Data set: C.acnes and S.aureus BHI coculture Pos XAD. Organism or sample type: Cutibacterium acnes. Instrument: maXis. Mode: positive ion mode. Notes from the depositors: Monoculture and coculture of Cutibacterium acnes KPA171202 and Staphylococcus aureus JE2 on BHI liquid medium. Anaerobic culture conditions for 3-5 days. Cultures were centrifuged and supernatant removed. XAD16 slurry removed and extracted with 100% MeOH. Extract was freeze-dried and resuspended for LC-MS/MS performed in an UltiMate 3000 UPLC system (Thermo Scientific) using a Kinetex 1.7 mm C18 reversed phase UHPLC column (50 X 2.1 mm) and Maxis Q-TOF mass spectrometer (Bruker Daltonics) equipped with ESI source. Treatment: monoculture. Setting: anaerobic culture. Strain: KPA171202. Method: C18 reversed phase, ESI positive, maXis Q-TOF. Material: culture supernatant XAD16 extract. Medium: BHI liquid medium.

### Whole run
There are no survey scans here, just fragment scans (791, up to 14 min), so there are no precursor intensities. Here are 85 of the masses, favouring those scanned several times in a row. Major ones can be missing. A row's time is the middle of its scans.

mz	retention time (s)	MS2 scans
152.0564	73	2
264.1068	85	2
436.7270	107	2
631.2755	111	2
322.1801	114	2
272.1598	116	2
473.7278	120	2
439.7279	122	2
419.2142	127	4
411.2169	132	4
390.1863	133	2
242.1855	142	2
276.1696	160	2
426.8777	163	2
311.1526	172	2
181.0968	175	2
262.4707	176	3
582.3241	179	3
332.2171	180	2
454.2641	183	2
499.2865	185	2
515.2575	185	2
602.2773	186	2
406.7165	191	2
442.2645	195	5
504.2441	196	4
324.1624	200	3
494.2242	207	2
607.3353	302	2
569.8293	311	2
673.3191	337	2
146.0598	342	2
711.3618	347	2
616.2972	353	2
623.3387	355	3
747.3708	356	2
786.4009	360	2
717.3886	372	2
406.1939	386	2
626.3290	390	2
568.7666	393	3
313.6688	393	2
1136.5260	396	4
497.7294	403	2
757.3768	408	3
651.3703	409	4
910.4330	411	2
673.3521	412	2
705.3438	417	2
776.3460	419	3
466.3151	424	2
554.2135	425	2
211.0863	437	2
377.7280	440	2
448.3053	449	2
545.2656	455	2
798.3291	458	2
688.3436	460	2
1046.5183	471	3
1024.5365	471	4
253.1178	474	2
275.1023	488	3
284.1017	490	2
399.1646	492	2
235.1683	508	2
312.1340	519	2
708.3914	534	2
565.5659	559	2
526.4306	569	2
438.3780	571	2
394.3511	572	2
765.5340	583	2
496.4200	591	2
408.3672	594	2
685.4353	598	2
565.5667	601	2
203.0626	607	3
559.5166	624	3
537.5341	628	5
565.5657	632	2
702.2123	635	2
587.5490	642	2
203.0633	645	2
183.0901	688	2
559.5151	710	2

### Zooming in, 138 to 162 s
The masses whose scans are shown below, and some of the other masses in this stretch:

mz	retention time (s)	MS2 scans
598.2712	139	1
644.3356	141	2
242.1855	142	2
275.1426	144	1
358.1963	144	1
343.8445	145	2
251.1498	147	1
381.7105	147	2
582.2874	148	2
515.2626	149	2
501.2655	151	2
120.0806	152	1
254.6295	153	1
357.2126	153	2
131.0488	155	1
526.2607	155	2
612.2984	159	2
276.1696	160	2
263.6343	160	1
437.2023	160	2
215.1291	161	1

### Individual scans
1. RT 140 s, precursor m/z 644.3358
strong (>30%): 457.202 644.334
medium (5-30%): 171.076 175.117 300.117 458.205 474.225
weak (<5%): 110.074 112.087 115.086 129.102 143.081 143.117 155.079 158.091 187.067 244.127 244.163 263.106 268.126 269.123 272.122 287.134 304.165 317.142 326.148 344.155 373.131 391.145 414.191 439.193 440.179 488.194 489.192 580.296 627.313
Ion C26H46N9O10+, likely [M+H]+ of C26H45N9O10; structure open. Estimated probability 0.79.
Peak formulas, by exact mass: 644.334 precursor; 489.192 C18H29N6O10+ (C8H17N3 lost); 488.194 C17H28N8O9+•; 474.225 C13H32N9O10+ (C13H14 lost); 457.202 C18H29N6O8+ (C8H17N3O2 lost); 391.145 C14H23N4O9+; 373.131 C9H21N6O10+; 304.165 C16H22N3O3+; 171.076 C7H11N2O3+; 158.091 C6H12N3O2+; 143.117 C7H15N2O+; 143.081 C6H11N2O2+; 129.102 C6H13N2O+; 115.086 C5H11N2O+; 112.087 C5H10N3+

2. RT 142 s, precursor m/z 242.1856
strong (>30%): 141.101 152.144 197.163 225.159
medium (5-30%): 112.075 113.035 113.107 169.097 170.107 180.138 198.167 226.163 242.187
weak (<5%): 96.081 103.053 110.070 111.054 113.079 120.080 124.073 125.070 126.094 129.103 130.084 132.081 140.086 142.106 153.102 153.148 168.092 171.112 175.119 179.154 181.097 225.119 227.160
Ion C12H24N3O2+, likely [M+H]+ of C12H23N3O2; structure open. Estimated probability 0.85.
Ranked candidates for C12H23N3O2 [M+H]+: 3-(4-aminobutyl)-6-(2-methylpropyl)piperazine-2,5-dione, CC(C)CC1NC(=O)C(CCCCN)NC1=O: 0.25; 3-(4-aminobutyl)-6-[(2S)-butan-2-yl]piperazine-2,5-dione, CCC(C)C1NC(=O)C(CCCCN)NC1=O (in silico): 0.06; something else: 0.69
Peak formulas, by exact mass: 242.187 precursor; 225.159 C12H21N2O2+ (NH3 lost); 180.138 C11H18NO+ (CH6N2O lost); 169.097 C8H13N2O2+ (C4H11N lost); 152.144 C10H18N+ (C2H6N2O2 lost); 141.101 C7H13N2O+ (C5H11NO lost); 113.107 C6H13N2+ (C6H11NO2 lost); 113.035 C4H5N2O2+ (C8H19N lost); 112.075 C6H10NO+ (C6H14N2O lost); 96.081 C6H10N+ (C6H14N2O2 lost)

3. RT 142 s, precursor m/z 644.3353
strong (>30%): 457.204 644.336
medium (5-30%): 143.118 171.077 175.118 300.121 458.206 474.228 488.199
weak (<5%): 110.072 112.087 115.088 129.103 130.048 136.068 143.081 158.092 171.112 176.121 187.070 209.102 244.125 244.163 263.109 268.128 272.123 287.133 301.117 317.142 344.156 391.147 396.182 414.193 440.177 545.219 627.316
Ion C26H46N9O10+, likely [M+H]+ of C26H45N9O10; structure open. Estimated probability 0.79.
Peak formulas, by exact mass: 644.336 precursor; 488.199 C19H30N5O10+ (C7H16N4 lost); 474.228 C18H32N7O8+ (C8H14N2O2 lost); 440.177 C18H26N5O8+; 414.193 C12H28N7O9+; 301.117 C16H17N2O4+; 300.121 C13H14N7O2+; 287.133 C10H23O9+; 272.123 C11H18N3O5+; 268.128 C12H18N3O4+; 263.109 C7H15N6O5+; 187.070 C7H11N2O4+; 175.118 C6H15N4O2+; 171.112 C8H15N2O2+; 171.077 C7H11N2O3+; 158.092 C6H12N3O2+; 143.118 C7H15N2O+; 143.081 C6H11N2O2+; 112.087 C5H10N3+

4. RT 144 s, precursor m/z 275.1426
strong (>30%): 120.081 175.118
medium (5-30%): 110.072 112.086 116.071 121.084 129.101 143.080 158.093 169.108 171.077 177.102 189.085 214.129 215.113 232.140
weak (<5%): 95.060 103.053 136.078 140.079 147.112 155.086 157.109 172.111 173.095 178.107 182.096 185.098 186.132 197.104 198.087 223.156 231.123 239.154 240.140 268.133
Low-mass fragments fit 116.071 C5H10NO2+.

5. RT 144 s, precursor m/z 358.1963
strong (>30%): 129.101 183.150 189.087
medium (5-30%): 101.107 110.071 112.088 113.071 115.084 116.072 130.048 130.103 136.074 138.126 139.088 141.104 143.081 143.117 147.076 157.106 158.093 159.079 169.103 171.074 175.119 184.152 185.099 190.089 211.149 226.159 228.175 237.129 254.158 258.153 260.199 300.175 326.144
Ion C16H28N3O6+, likely [M+H]+ of C16H27N3O6; structure open. Estimated probability 0.90.
Peak formulas, by exact mass: 254.158 C10H24NO6+ (C6H4N2 lost); 189.087 C7H13N2O4+ (C9H15NO2 lost); 183.150 C10H19N2O+ (C6H9NO5 lost); 147.076 C5H11N2O3+; 143.117 C7H15N2O+; 143.081 C6H11N2O2+; 129.101 C6H13N2O+; 113.071 C5H9N2O+; 110.071 C5H8N3+; 101.107 C5H13N2+

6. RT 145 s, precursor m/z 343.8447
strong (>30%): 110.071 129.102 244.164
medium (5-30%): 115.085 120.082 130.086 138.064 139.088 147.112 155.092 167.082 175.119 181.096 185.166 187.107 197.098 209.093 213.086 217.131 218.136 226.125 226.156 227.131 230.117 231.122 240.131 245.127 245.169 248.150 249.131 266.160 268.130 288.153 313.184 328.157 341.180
Unknown.

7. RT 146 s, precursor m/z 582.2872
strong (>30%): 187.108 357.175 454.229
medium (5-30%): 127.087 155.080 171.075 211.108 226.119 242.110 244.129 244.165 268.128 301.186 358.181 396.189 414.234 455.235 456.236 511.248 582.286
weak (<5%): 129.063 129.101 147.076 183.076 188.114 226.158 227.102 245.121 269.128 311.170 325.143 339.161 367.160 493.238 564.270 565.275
Ion C25H40N7O9+, likely [M+H]+ of C25H39N7O9; structure open. Estimated probability 0.75.
Ranked candidates for C25H39N7O9 [M+H]+: CC(N)C(=O)NCC(=O)N1CCCC1C(=O)N1CC(O)CC1C(=O)NCC(=O)N1CCCC1C(=O)NC(C)C(=O)O (in silico): 0.16; something else: 0.84
Peak formulas, by exact mass: 582.286 precursor; 511.248 C22H35N6O8+ (C3H5NO lost); 454.229 C20H32N5O7+ (C5H8N2O2 lost); 414.234 C18H32N5O6+ (C7H8N2O3 lost); 357.175 C15H25N4O6+; 325.143 C20H21O4+; 301.186 C13H25N4O4+; 268.128 C12H18N3O4+; 244.165 C11H22N3O3+; 226.119 C10H16N3O3+; 211.108 C10H15N2O3+; 187.108 C8H15N2O3+; 155.080 C7H11N2O2+; 127.087 C6H11N2O+

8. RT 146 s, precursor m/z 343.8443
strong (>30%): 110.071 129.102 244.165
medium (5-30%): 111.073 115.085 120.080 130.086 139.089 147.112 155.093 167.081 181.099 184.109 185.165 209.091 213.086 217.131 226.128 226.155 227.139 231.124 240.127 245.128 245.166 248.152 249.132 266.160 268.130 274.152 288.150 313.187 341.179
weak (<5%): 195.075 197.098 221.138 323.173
Low-mass fragments fit 120.080 C8H10N+. Often a marker: 120.080 (phenylalanine immonium); isomers are possible.

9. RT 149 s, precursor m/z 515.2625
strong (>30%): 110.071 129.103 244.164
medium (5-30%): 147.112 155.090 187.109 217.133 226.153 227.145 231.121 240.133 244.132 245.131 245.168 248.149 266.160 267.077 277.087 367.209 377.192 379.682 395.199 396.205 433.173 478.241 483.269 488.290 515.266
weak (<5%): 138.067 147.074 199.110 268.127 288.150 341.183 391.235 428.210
Low-mass fragments fit 147.112 C6H15N2O2+, 129.103 C6H13N2O+.

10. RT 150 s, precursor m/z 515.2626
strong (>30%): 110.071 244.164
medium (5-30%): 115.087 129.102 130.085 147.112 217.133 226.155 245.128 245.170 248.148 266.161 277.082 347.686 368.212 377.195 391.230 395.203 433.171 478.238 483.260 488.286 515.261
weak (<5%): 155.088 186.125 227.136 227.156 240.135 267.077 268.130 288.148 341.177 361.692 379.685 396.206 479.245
Low-mass fragments fit 147.112 C6H15N2O2+, 110.071 C5H8N3+. Often a marker: 110.071 (histidine immonium); isomers are possible.

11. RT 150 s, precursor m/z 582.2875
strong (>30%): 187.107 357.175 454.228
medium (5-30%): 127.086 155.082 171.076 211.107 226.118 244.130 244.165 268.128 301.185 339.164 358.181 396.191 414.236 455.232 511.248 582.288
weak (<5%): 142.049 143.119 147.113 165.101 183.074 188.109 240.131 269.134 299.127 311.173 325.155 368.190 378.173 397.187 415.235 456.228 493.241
Ion C25H40N7O9+, likely [M+H]+ of C25H39N7O9; structure open. Estimated probability 0.76.
Ranked candidates for C25H39N7O9 [M+H]+: CC(N)C(=O)NCC(=O)N1CCCC1C(=O)N1CC(O)CC1C(=O)NCC(=O)N1CCCC1C(=O)NC(C)C(=O)O (in silico): 0.16; something else: 0.84
Peak formulas, by exact mass: 582.288 precursor; 511.248 C22H35N6O8+ (C3H5NO lost); 454.228 C20H32N5O7+ (C5H8N2O2 lost); 396.191 C22H26N3O4+; 339.164 C14H27O9+; 325.155 C19H21N2O3+; 268.128 C12H18N3O4+; 244.165 C11H22N3O3+; 226.118 C10H16N3O3+; 211.107 C10H15N2O3+; 187.107 C8H15N2O3+; 171.076 C7H11N2O3+; 155.082 C7H11N2O2+; 142.049 C6H8NO3+; 127.086 C6H11N2O+

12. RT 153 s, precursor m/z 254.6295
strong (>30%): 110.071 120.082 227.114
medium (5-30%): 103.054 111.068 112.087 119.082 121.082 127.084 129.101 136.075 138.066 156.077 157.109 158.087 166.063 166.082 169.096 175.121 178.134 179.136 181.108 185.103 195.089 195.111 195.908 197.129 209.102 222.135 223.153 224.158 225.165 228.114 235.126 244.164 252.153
No confident match or formula.

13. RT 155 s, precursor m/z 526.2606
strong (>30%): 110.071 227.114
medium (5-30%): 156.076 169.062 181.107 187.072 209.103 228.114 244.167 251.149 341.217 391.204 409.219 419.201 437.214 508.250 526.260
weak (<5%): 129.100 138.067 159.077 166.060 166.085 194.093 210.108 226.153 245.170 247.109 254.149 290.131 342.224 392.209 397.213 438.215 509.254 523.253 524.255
[M+H]+ of C22H35N7O8; a weak lead is CC(C)CC(NC(=O)CNC(=O)C(N)CCC(=O)O)C(=O)NC(Cc1cnc[nH]1)C(=O)NC(C)C(=O)O or something close to it. Estimated probability 0.52. Class: Polypeptides.
Ranked candidates for C22H35N7O8 [M+H]+: CC(C)CC(NC(=O)CNC(=O)C(N)CCC(=O)O)C(=O)NC(Cc1cnc[nH]1)C(=O)NC(C)C(=O)O: 0.24; CCC(C)C(NC(=O)CNC(=O)C(N)CCC(=O)O)C(=O)NC(Cc1cnc[nH]1)C(=O)NC(C)C(=O)O (in silico): 0.03; something else: 0.73
Peak formulas, by exact mass: 508.250 C22H34N7O7+ (H2O lost); 437.214 C19H29N6O6+ (C3H7NO2 lost); 419.201 C19H27N6O5+ (C3H9NO3 lost); 409.219 C18H29N6O5+ (C4H7NO3 lost); 227.114 C9H15N4O3+; 209.103 C9H13N4O2+; 159.077 C6H11N2O3+; 156.076 C6H10N3O2+; 110.071 C5H8N3+

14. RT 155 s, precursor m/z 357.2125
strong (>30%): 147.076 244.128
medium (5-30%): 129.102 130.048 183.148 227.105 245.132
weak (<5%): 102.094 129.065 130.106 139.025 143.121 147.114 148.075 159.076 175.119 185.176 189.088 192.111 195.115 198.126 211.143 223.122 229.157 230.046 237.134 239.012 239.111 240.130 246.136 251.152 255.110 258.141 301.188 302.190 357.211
[M+H]+ of C16H28N4O5; a weak lead is Ile-Pro-Gln, CCC(C)C(N)C(=O)N1CCCC1C(=O)NC(CCC(N)=O)C(=O)O or something close to it. Estimated probability 0.52.
Ranked candidates for C16H28N4O5 [M+H]+: Ile-Pro-Gln, CCC(C)C(N)C(=O)N1CCCC1C(=O)NC(CCC(N)=O)C(=O)O: 0.38; Leu-Pro-Gln, CC(C)CC(N)C(=O)N1CCCC1C(=O)NC(CCC(N)=O)C(=O)O: 0.20; something else: 0.42
Peak formulas, by exact mass: 357.211 precursor; 244.128 C10H18N3O4+ (C6H11NO lost); 147.076 C5H11N2O3+; 129.102 C6H13N2O+

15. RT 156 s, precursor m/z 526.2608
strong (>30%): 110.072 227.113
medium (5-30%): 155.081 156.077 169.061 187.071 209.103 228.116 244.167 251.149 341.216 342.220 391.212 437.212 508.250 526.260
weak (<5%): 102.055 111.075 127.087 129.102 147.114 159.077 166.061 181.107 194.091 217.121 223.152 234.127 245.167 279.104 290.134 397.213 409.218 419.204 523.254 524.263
[M+H]+ of C22H35N7O8; a weak lead is CC(C)CC(NC(=O)CNC(=O)C(N)CCC(=O)O)C(=O)NC(Cc1cnc[nH]1)C(=O)NC(C)C(=O)O or something close to it. Estimated probability 0.52.
Ranked candidates for C22H35N7O8 [M+H]+: CC(C)CC(NC(=O)CNC(=O)C(N)CCC(=O)O)C(=O)NC(Cc1cnc[nH]1)C(=O)NC(C)C(=O)O: 0.24; CCC(C)C(NC(=O)CNC(=O)C(N)CCC(=O)O)C(=O)NC(Cc1cnc[nH]1)C(=O)NC(C)C(=O)O (in silico): 0.03; something else: 0.73
Peak formulas, by exact mass: 526.260 precursor; 508.250 C22H34N7O7+ (H2O lost); 437.212 C19H29N6O6+ (C3H7NO2 lost); 279.104 C7H15N6O6+; 234.127 C17H16N+; 209.103 C9H13N4O2+; 169.061 C7H9N2O3+; 156.077 C6H10N3O2+; 155.081 C7H11N2O2+; 110.072 C5H8N3+

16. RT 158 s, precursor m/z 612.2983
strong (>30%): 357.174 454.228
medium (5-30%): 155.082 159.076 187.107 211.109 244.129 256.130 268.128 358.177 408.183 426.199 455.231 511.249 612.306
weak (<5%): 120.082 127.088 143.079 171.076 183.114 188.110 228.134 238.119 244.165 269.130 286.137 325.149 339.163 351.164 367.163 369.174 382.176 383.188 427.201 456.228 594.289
Best ion formula, uncertain: C26H42N7O10+. Estimated probability 0.68.
Peak formulas, by exact mass: 511.249 C22H35N6O8+ (C4H7NO2 lost); 454.228 C20H32N5O7+ (C6H10N2O3 lost); 426.199 C18H28N5O7+ (C8H14N2O3 lost); 357.174 C14H29O10+; 187.107 C8H15N2O3+; 171.076 C7H11N2O3+; 159.076 C6H11N2O3+; 155.082 C7H11N2O2+

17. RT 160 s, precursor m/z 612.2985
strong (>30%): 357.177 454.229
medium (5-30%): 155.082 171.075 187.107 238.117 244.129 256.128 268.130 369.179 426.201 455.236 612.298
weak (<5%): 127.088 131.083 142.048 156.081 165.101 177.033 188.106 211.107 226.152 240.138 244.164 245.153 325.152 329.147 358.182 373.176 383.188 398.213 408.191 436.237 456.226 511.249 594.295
Best ion formula, uncertain: C26H42N7O10+. Estimated probability 0.68.
Peak formulas, by exact mass: 612.298 precursor; 511.249 C22H35N6O8+ (C4H7NO2 lost); 454.229 C20H32N5O7+ (C6H10N2O3 lost); 426.201 C23H28N3O5+; 408.191 C23H26N3O4+; 369.179 C21H25N2O4+; 357.177 C15H25N4O6+; 256.128 C11H18N3O4+; 244.129 C10H18N3O4+; 238.117 C11H16N3O3+; 187.107 C8H15N2O3+; 171.075 C7H11N2O3+

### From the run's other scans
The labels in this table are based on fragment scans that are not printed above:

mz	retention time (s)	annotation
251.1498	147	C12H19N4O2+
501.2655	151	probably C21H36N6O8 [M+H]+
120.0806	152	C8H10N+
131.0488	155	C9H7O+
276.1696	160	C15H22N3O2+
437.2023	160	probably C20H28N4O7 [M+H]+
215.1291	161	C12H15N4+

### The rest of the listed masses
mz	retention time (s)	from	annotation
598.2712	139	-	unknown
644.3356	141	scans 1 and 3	probably C26H45N9O10 [M+H]+
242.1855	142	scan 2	probably C12H23N3O2 [M+H]+
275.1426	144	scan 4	unknown
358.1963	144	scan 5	probably C16H27N3O6 [M+H]+
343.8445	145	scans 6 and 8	unknown
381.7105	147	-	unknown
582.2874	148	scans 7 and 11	probably C25H39N7O9 [M+H]+
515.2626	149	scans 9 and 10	unknown
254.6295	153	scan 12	unknown
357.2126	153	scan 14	tentatively Ile-Pro-Gln or an isomer, C16H28N4O5 [M+H]+
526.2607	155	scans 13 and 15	tentatively CC(C)CC(NC(=O)CNC(=O)C(N)CCC(=O)O)C(=O)NC(Cc1cnc[nH]1)C(=O)NC(C)C(=O)O or an isomer, C22H35N7O8 [M+H]+
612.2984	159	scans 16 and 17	tentatively C26H42N7O10+
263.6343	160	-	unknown